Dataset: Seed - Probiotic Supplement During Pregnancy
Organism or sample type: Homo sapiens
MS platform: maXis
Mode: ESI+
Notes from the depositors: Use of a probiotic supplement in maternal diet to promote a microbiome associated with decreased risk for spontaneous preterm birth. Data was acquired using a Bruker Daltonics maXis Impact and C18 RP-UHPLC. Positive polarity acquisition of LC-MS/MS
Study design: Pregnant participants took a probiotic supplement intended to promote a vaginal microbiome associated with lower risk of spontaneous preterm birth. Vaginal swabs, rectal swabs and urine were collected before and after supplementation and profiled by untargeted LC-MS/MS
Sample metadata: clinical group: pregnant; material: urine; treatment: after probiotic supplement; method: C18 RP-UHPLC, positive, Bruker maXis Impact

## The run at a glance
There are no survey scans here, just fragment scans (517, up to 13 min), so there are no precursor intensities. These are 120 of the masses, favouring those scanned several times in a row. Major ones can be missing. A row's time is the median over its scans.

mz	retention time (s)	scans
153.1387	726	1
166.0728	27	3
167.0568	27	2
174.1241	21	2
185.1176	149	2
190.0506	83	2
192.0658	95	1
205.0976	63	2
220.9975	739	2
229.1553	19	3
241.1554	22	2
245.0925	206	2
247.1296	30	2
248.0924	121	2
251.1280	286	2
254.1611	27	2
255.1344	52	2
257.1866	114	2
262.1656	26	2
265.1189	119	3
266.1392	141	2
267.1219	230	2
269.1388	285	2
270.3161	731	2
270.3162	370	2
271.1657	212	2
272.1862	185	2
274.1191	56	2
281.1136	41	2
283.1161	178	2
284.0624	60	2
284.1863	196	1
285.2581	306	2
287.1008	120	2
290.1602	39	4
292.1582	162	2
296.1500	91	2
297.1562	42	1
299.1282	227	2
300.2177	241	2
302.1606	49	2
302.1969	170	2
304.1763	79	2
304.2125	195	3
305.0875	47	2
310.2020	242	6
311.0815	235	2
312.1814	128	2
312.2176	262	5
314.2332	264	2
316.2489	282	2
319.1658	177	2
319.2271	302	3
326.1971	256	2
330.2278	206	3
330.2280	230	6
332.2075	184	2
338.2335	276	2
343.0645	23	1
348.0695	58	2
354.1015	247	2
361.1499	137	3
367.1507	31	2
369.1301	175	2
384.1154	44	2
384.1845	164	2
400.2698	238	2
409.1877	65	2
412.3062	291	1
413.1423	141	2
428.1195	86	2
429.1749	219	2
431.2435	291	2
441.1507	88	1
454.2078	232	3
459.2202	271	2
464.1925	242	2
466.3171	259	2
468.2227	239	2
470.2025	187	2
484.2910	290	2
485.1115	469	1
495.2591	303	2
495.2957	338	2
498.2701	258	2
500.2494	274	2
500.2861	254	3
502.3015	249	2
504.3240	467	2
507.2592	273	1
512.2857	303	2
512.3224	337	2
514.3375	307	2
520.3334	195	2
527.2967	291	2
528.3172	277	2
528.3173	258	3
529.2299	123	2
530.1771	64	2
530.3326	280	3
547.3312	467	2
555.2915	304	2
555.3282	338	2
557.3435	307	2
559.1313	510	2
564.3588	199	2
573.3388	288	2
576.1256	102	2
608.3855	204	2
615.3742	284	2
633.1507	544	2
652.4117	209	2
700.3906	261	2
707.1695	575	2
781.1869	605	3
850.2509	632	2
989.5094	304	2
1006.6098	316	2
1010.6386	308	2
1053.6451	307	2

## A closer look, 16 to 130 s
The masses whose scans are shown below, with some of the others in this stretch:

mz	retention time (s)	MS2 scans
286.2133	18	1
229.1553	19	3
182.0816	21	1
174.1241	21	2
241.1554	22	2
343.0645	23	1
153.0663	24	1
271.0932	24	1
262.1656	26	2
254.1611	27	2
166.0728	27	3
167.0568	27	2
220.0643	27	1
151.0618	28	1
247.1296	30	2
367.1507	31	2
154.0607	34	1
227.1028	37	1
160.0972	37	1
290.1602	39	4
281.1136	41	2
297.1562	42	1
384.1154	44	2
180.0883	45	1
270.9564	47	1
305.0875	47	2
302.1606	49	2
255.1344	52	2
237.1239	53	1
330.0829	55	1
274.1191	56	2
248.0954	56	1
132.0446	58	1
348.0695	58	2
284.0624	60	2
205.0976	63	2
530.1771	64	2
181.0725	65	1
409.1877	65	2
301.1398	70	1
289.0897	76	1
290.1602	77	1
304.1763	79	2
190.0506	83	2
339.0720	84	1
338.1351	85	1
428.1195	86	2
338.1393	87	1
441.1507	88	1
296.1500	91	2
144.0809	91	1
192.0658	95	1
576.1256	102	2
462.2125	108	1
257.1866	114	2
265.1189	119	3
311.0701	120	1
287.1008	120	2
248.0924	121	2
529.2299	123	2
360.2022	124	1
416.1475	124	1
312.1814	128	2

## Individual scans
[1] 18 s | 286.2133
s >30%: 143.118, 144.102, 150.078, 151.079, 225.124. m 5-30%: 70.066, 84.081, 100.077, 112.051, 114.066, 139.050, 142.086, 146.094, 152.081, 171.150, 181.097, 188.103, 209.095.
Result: Best ion formula, uncertain: C14H28N3O3+. This spectrum alone may not be enough to confirm it.
Fragment ions: m/z 188.103 C7H14N3O3+ loss of C7H14; m/z 171.150 C9H19N2O+; m/z 144.102 C7H14NO2+; m/z 143.118 C7H15N2O+; m/z 142.086 C7H12NO2+; m/z 139.050 C6H7N2O2+; m/z 114.066 C4H8N3O+; m/z 112.051 C4H6N3O+; m/z 84.081 C5H10N+; m/z 70.066 C4H8N+

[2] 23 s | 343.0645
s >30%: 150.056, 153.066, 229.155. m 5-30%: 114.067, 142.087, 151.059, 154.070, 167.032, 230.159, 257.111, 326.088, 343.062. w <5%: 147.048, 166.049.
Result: Precursor loses C6H8O6 to 167.032. Small ions: 153.066 C7H9N2O2+, 142.087 C7H12NO2+.

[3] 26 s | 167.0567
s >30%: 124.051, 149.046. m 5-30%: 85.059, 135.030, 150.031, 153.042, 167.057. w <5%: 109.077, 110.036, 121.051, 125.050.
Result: C6H7N4O2+; most likely C6H6N4O2 as [M+H]+. No structure assigned.
Ranked candidates for C6H6N4O2 [M+H]+: 7-methylxanthine, Cn1cnc2nc(O)nc(O)c21: 12%; Cn1c(O)nc(O)c2ncnc1-2 (in silico): 5%; something else: 83%
Fragment ions: m/z 167.057 precursor; m/z 153.042 C5H5N4O2+ loss of CH2; m/z 150.031 C6H4N3O2+ loss of NH3; m/z 149.046 C6H5N4O+ loss of H2O; m/z 135.030 C5H3N4O+ loss of CH4O; m/z 124.051 C5H6N3O+ loss of HNCO; m/z 121.051 C5H5N4+ loss of CH2O2; m/z 110.036 C4H4N3O+ loss of C2H3NO

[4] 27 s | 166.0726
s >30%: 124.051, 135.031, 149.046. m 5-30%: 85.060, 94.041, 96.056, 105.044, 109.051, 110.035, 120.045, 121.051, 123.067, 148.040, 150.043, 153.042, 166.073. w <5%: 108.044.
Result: The ion is C6H8N5O+. Class: Imidazopyrimidines.
Fragment ions: m/z 166.073 precursor; m/z 149.046 C6H5N4O+ loss of NH3; m/z 135.031 C5H3N4O+ loss of CH5N; m/z 124.051 C5H6N3O+ loss of CH2N2; m/z 123.067 C5H7N4+ loss of HNCO; m/z 121.051 C5H5N4+ loss of CH3NO; m/z 110.035 C4H4N3O+ loss of C2H4N2; m/z 109.051 C4H5N4+ loss of C2H3NO; m/z 96.056 C4H6N3+ loss of C2H2N2O; m/z 94.041 C4H4N3+ loss of C2H4N2O

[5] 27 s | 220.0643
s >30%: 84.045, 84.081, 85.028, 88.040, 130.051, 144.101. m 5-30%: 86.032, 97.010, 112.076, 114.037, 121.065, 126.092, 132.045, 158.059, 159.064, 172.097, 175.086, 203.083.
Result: C8H14NO4S+; most likely C8H13NO4S as [M+H]+. No structure assigned. Class: Carboxylic acids and derivatives.
Fragment ions: m/z 172.097 C8H14NO3+ loss of OS; m/z 144.101 C7H14NO2+ loss of CO2S; m/z 132.045 C8H6NO+; m/z 130.051 C5H8NO3+ loss of C3H6OS; m/z 126.092 C7H12NO+ loss of CH2O3S; m/z 121.065 C8H9O+; m/z 114.037 C5H8NS+; m/z 112.076 C6H10NO+; m/z 97.010 C5H5S+; m/z 88.040 C3H6NO2+; m/z 85.028 C4H5O2+; m/z 84.081 C5H10N+; m/z 84.045 C4H6NO+

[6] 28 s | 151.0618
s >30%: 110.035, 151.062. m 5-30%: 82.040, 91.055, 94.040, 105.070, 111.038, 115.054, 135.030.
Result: The ion is C6H7N4O+. Class: Imidazopyrimidines. This scan alone may not settle the call.
Fragment ions: m/z 151.062 precursor; m/z 135.030 C5H3N4O+ loss of CH4; m/z 110.035 C4H4N3O+ loss of C2H3N; m/z 94.040 C4H4N3+ loss of C2H3NO; m/z 82.040 C3H4N3+ loss of C3H3NO

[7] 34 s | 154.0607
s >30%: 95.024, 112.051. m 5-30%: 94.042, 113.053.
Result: C6H8N3O2+; most likely C6H7N3O2 as [M+H]+. No structure assigned.
Ranked candidates for C6H7N3O2 [M+H]+: N-(2-oxo-1H-pyrimidin-6-yl)acetamide, CC(=O)Nc1ccnc(=O)[nH]1: 49%; 1-acetyl-4-aminopyrimidin-2-one, CC(=O)n1ccc(N)nc1=O: 3%; something else: 48%
Fragment ions: m/z 112.051 C4H6N3O+ loss of C2H2O; m/z 95.024 C4H3N2O+ loss of C2H5NO

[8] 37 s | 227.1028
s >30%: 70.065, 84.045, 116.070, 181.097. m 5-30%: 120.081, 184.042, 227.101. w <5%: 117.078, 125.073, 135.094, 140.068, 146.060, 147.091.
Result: Putatively PyroGlu-Pro (C10H14N2O4, [M+H]+): O=C1CCC(C(=O)N2CCCC2C(=O)O)N1. Compound class: Organic acids and derivatives / Carboxylic acids and derivatives.
Fragment ions: m/z 227.101 precursor; m/z 181.097 C9H13N2O2+ loss of CH2O2; m/z 116.070 C5H10NO2+; m/z 84.045 C4H6NO+ (piece *C1CCC(=O)N1); m/z 70.065 C4H8N+ pyrrolinium (proline/pyrrolidine immonium)

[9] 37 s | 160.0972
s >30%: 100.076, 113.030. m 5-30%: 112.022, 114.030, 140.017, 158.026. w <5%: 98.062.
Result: C7H14NO3+; most likely C7H13NO3 as [M+H]+. No structure assigned. Some main peaks are unassigned, so the spectrum may be mixed.

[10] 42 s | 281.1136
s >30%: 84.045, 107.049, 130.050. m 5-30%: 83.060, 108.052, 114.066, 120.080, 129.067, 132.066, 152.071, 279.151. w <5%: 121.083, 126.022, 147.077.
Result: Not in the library, but it fragments like FA 9:4 amide of glutamine offset by +1.9793 = +O -CH2. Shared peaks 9, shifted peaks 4. That gives C13H16N2O5 ([M+H]+). The link is tentative.
Fragment ions: m/z 152.071 C8H10NO2+; m/z 147.077 C5H11N2O3+; m/z 130.050 C5H8NO3+; m/z 129.067 C5H9N2O2+; m/z 120.080 C8H10N+; m/z 107.049 C7H7O+; m/z 84.045 C4H6NO+; m/z 83.060 C4H7N2+

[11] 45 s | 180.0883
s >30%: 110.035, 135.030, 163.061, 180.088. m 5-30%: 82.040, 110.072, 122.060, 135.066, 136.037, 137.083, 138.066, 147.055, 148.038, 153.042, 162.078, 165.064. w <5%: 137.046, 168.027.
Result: C7H10N5O+; most likely C7H9N5O as [M+H]+. No structure assigned. Class: Imidazopyrimidines.
Ranked candidates for C7H9N5O [M+H]+: CN(C)c1nc2nc[nH]c2c(=O)[nH]1: 32%; something else: 68%
Fragment ions: m/z 180.088 precursor; m/z 163.061 C7H7N4O+ loss of NH3; m/z 162.078 C7H8N5+ loss of H2O; m/z 138.066 C6H8N3O+ loss of CH2N2; m/z 137.083 C6H9N4+ loss of HNCO; m/z 137.046 C5H5N4O+ loss of C2H5N; m/z 135.066 C6H7N4+ loss of CH3NO; m/z 135.030 C5H3N4O+ loss of C2H7N; m/z 110.072 C5H8N3+ loss of C2H2N2O; m/z 110.035 C4H4N3O+ loss of C3H6N2; m/z 82.040 C3H4N3+ loss of C4H6N2O

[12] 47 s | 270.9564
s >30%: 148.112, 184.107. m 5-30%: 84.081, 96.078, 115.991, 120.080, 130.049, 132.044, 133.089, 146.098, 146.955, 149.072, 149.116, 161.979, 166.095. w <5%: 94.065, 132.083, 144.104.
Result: No annotation.

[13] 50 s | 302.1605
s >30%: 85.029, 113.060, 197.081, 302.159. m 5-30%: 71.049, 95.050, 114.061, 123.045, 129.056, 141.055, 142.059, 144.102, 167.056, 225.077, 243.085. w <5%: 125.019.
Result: acylcarnitine; CAR 7:2;O2; C14H23NO6; [M+H]+.
Fragment ions: m/z 302.159 precursor; m/z 197.081 C10H13O4+; m/z 144.102 C7H14NO2+; m/z 141.055 C7H9O3+; m/z 123.045 C7H7O2+; m/z 113.060 C6H9O2+; m/z 95.050 C6H7O+; m/z 85.029 C4H5O2+; m/z 71.049 C4H7O+

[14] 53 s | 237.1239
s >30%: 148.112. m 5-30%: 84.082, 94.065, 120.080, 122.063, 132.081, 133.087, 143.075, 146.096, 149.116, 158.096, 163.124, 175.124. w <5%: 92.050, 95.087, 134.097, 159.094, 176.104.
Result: The ion is C12H17N2O3+.
Fragment ions: m/z 175.124 C11H15N2+ loss of CH2O3; m/z 163.124 C10H15N2+ loss of C2H2O3; m/z 158.096 C11H12N+ loss of CH5NO3; m/z 148.112 C10H14N+ loss of C2H3NO3; m/z 146.096 C10H12N+ loss of C2H5NO3; m/z 134.097 C9H12N+; m/z 132.081 C9H10N+; m/z 120.080 C8H10N+; m/z 94.065 C6H8N+; m/z 92.050 C6H6N+; m/z 84.082 C5H10N+

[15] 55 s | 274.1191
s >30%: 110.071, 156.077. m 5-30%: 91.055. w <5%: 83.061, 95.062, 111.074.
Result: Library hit: O=C(Cc1ccccc1)NC(Cc1cnc[nH]1)C(=O)O; C14H15N3O3; [M+H]+.
Fragment ions: m/z 156.077 C6H10N3O2+ (piece *NC(Cc1cnc[nH]1)C(=O)O); m/z 110.071 C5H8N3+ histidine immonium; m/z 91.055 C7H7+ benzyl/tropylium; m/z 83.061 C4H7N2+ (piece *Cc1cnc[nH]1)

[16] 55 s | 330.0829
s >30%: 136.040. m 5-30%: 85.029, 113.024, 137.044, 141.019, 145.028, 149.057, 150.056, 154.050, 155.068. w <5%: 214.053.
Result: C13H16NO9+; most likely C13H15NO9 as [M+H]+. No structure assigned. Class: Organooxygen compounds.
Fragment ions: m/z 154.050 C7H8NO3+; m/z 145.028 C9H5O2+; m/z 141.019 C6H5O4+; m/z 136.040 C7H6NO2+; m/z 113.024 C5H5O3+; m/z 85.029 C4H5O2+

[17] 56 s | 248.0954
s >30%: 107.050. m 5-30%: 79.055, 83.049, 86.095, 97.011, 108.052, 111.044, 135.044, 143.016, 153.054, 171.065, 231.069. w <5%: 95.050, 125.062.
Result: Best ion formula, uncertain: C10H18NO4S+.
Fragment ions: m/z 231.069 C10H15O4S+ loss of NH3; m/z 171.065 C8H11O4+ loss of C2H7NS; m/z 153.054 C8H9O3+; m/z 143.016 C6H7O2S+; m/z 135.044 C8H7O2+; m/z 111.044 C6H7O2+; m/z 107.050 C7H7O+; m/z 97.011 C5H5S+; m/z 83.049 C5H7O+; m/z 79.055 C6H7+

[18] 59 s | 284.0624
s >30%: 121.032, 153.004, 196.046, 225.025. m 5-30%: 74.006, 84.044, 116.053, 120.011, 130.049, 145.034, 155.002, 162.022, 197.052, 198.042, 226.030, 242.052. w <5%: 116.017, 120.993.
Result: C9H18NO5S2+; most likely C9H17NO5S2 as [M+H]+. No structure assigned. Class: Carboxylic acids and derivatives.
Ranked candidates for C9H17NO5S2 [M+H]+: CC(=O)NC(CSCCCS(C)(=O)=O)C(=O)O (in silico): 17%; something else: 83%
Fragment ions: m/z 242.052 C7H16NO4S2+ loss of C2H2O; m/z 225.025 C7H13O4S2+ loss of C2H5NO; m/z 196.046 C6H14NO2S2+ loss of C3H4O3; m/z 162.022 C5H8NO3S+; m/z 155.002 C3H7O5S+; m/z 153.004 C4H9O2S2+; m/z 130.049 C5H8NO3+; m/z 121.032 C4H9O2S+; m/z 120.011 C3H6NO2S+; m/z 116.053 C5H10NS+; m/z 116.017 C4H6NOS+; m/z 84.044 C4H6NO+; m/z 74.006 C2H4NS+

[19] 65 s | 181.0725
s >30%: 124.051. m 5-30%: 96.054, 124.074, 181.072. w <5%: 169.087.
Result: C7H9N4O2+; most likely C7H8N4O2 as [M+H]+. No structure assigned.
Ranked candidates for C7H8N4O2 [M+H]+: Theophylline, Cn1c(=O)c2[nH]cnc2n(C)c1=O: 48%; Paraxanthine, Cn1c(O)nc2ncn(C)c2c1=O: 26%; Cn1c2ncnc-2c(O)n(C)c1=O: 4%; something else: 22%
Fragment ions: m/z 181.072 precursor; m/z 124.051 C5H6N3O+ loss of C2H3NO

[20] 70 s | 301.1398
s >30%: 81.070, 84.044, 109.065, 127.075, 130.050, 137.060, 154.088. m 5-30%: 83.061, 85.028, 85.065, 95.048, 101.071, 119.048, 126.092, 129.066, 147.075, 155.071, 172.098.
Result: C13H21N2O6+; most likely C13H20N2O6 as [M+H]+. No structure assigned. Class: Carboxylic acids and derivatives.
Fragment ions: m/z 172.098 C8H14NO3+; m/z 155.071 C8H11O3+; m/z 137.060 C8H9O2+; m/z 130.050 C5H8NO3+; m/z 129.066 C5H9N2O2+; m/z 127.075 C7H11O2+; m/z 126.092 C7H12NO+; m/z 119.048 C8H7O+; m/z 109.065 C7H9O+; m/z 101.071 C4H9N2O+; m/z 85.065 C5H9O+; m/z 85.028 C4H5O2+; m/z 84.044 C4H6NO+; m/z 83.061 C4H7N2+; m/z 81.070 C6H9+

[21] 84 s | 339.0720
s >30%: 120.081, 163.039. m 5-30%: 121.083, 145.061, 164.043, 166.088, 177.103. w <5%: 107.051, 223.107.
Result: Precursor loses C6H8O6 to 163.039. Small ions: 145.061 C5H9N2O3+, 120.081 C8H10N+. Possible markers: 120.081 (phenylalanine immonium).

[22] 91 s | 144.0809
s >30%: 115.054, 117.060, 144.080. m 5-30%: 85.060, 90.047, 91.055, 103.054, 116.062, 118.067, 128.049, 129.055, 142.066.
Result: The ion is C10H10N+. Class: Indoles and derivatives.
Fragment ions: m/z 144.080 precursor; m/z 128.049 C9H6N+ loss of CH4; m/z 116.062 C9H8+•; m/z 115.054 C9H7+ loss of CH3N; m/z 103.054 C8H7+ loss of C2H3N; m/z 91.055 C7H7+ loss of C3H3N; m/z 90.047 C7H6+•

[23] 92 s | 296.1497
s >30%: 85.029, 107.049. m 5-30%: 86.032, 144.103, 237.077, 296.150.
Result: The ion is C15H22NO5+. Class: Fatty Acyls.
Ranked candidates for C15H21NO5 [M+H]+: 4-hydroxyphenylacetoylcarnitine, C[N+](C)(C)CC(CC(=O)[O-])OC(=O)Cc1ccc(O)cc1: 28%; C[N+](C)(C)CC(CC(=O)[O-])OC(=O)Cc1cccc(O)c1 (in silico): 3%; something else: 69%
Fragment ions: m/z 296.150 precursor; m/z 237.077 C12H13O5+ loss of C3H9N; m/z 144.103 C7H14NO2+; m/z 107.049 C7H7O+; m/z 85.029 C4H5O2+

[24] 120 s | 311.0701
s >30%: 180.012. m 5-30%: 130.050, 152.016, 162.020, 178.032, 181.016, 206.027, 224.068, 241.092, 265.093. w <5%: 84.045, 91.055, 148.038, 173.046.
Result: C13H15N2O5S+; most likely C13H14N2O5S as [M+H]+. No structure assigned. Class: Carboxylic acids and derivatives.
Fragment ions: m/z 206.027 C10H8NO2S+; m/z 180.012 C8H6NO2S+; m/z 178.032 C9H8NOS+; m/z 152.016 C7H6NOS+; m/z 130.050 C5H8NO3+; m/z 91.055 C7H7+; m/z 84.045 C4H6NO+

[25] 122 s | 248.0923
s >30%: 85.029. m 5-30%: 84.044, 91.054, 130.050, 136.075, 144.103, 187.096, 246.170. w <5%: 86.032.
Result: C13H14NO4+; most likely C13H13NO4 as [M+H]+. No structure assigned.
Fragment ions: m/z 136.075 C8H10NO+; m/z 130.050 C5H8NO3+; m/z 91.054 C7H7+; m/z 85.029 C4H5O2+; m/z 84.044 C4H6NO+

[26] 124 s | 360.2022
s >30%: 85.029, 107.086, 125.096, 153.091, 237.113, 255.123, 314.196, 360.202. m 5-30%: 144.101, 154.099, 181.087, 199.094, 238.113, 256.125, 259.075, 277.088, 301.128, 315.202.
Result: C17H30NO7+; most likely C17H29NO7 as [M+H]+. No structure assigned. Class: Fatty Acyls.
Fragment ions: m/z 360.202 precursor; m/z 314.196 C16H28NO5+ loss of CH2O2; m/z 301.128 C14H21O7+ loss of C3H9N; m/z 255.123 C13H19O5+; m/z 181.087 C10H13O3+; m/z 153.091 C9H13O2+; m/z 144.101 C7H14NO2+; m/z 125.096 C8H13O+; m/z 107.086 C8H11+; m/z 85.029 C4H5O2+

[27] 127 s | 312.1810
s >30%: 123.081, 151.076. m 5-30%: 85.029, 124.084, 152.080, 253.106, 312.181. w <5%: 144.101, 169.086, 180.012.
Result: The ion is C16H26NO5+. Class: Fatty Acyls.
Fragment ions: m/z 312.181 precursor; m/z 169.086 C9H13O3+; m/z 151.076 C9H11O2+; m/z 144.101 C7H14NO2+; m/z 123.081 C8H11O+; m/z 85.029 C4H5O2+

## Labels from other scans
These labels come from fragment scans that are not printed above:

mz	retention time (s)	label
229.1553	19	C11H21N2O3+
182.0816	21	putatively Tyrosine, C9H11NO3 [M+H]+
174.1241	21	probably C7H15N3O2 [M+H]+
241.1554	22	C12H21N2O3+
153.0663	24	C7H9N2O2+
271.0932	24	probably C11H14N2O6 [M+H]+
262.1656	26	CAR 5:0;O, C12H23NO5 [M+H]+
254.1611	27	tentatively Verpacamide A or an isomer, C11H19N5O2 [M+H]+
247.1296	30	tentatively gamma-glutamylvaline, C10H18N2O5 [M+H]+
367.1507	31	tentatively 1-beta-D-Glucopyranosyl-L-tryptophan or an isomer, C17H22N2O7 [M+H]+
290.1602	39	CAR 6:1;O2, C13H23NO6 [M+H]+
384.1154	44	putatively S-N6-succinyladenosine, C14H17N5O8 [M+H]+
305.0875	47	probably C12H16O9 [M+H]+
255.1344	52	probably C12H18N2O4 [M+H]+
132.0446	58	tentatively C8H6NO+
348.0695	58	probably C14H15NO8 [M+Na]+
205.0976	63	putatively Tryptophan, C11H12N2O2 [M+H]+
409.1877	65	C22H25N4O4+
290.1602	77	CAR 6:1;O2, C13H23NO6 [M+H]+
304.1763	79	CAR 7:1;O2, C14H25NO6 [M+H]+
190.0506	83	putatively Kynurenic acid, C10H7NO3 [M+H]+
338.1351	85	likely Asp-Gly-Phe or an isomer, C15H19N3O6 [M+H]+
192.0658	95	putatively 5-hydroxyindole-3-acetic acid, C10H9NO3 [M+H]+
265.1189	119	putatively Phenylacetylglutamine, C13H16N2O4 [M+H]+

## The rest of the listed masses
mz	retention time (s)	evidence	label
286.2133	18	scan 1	tentatively C14H28N3O3+
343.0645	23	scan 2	unlabelled
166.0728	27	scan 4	C6H8N5O+
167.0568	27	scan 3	probably C6H6N4O2 [M+H]+
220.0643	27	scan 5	probably C8H13NO4S [M+H]+
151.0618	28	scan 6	probably C6H7N4O+
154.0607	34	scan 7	probably C6H7N3O2 [M+H]+
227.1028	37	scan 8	putatively PyroGlu-Pro, C10H14N2O4 [M+H]+
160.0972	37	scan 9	probably C7H13NO3 [M+H]+ (the spectrum may be mixed)
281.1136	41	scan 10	probably C13H16N2O5 [M+H]+
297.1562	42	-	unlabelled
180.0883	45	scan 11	probably C7H9N5O [M+H]+
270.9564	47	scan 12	unlabelled
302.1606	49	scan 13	CAR 7:2;O2, C14H23NO6 [M+H]+
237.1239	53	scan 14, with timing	probably [M+H-H2O]+ of the molecule that gives 255.1344 (C12H18N2O4)
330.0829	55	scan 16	probably C13H15NO9 [M+H]+
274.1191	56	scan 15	putatively O=C(Cc1ccccc1)NC(Cc1cnc[nH]1)C(=O)O, C14H15N3O3 [M+H]+
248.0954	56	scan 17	tentatively C10H18NO4S+
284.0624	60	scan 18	probably C9H17NO5S2 [M+H]+
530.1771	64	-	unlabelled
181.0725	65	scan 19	probably C7H8N4O2 [M+H]+
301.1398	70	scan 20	probably C13H20N2O6 [M+H]+
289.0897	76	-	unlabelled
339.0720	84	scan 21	unlabelled
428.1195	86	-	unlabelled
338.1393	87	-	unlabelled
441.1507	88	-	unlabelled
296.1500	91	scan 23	C15H22NO5+
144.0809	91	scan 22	C10H10N+
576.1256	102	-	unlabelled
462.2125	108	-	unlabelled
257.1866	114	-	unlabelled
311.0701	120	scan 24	probably C13H14N2O5S [M+H]+
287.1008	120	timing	probably [M+Na]+ of the molecule that gives 265.1189 (putatively Phenylacetylglutamine)
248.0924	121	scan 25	probably C13H13NO4 [M+H]+
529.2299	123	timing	probably [2M+H]+ of the molecule that gives 265.1189 (putatively Phenylacetylglutamine)
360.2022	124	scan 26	probably C17H29NO7 [M+H]+
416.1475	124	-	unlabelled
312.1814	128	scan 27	C16H26NO5+

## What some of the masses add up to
- At 52 s, 2 masses probably come from one molecule, C12H18N2O4: 255.1344 [M+H]+ and 237.1239 [M+H-H2O]+.
- At 119 s, 3 masses probably come from one molecule, putatively Phenylacetylglutamine (C13H16N2O4): 265.1189 [M+H]+, 287.1008 [M+Na]+ and 529.2299 [2M+H]+.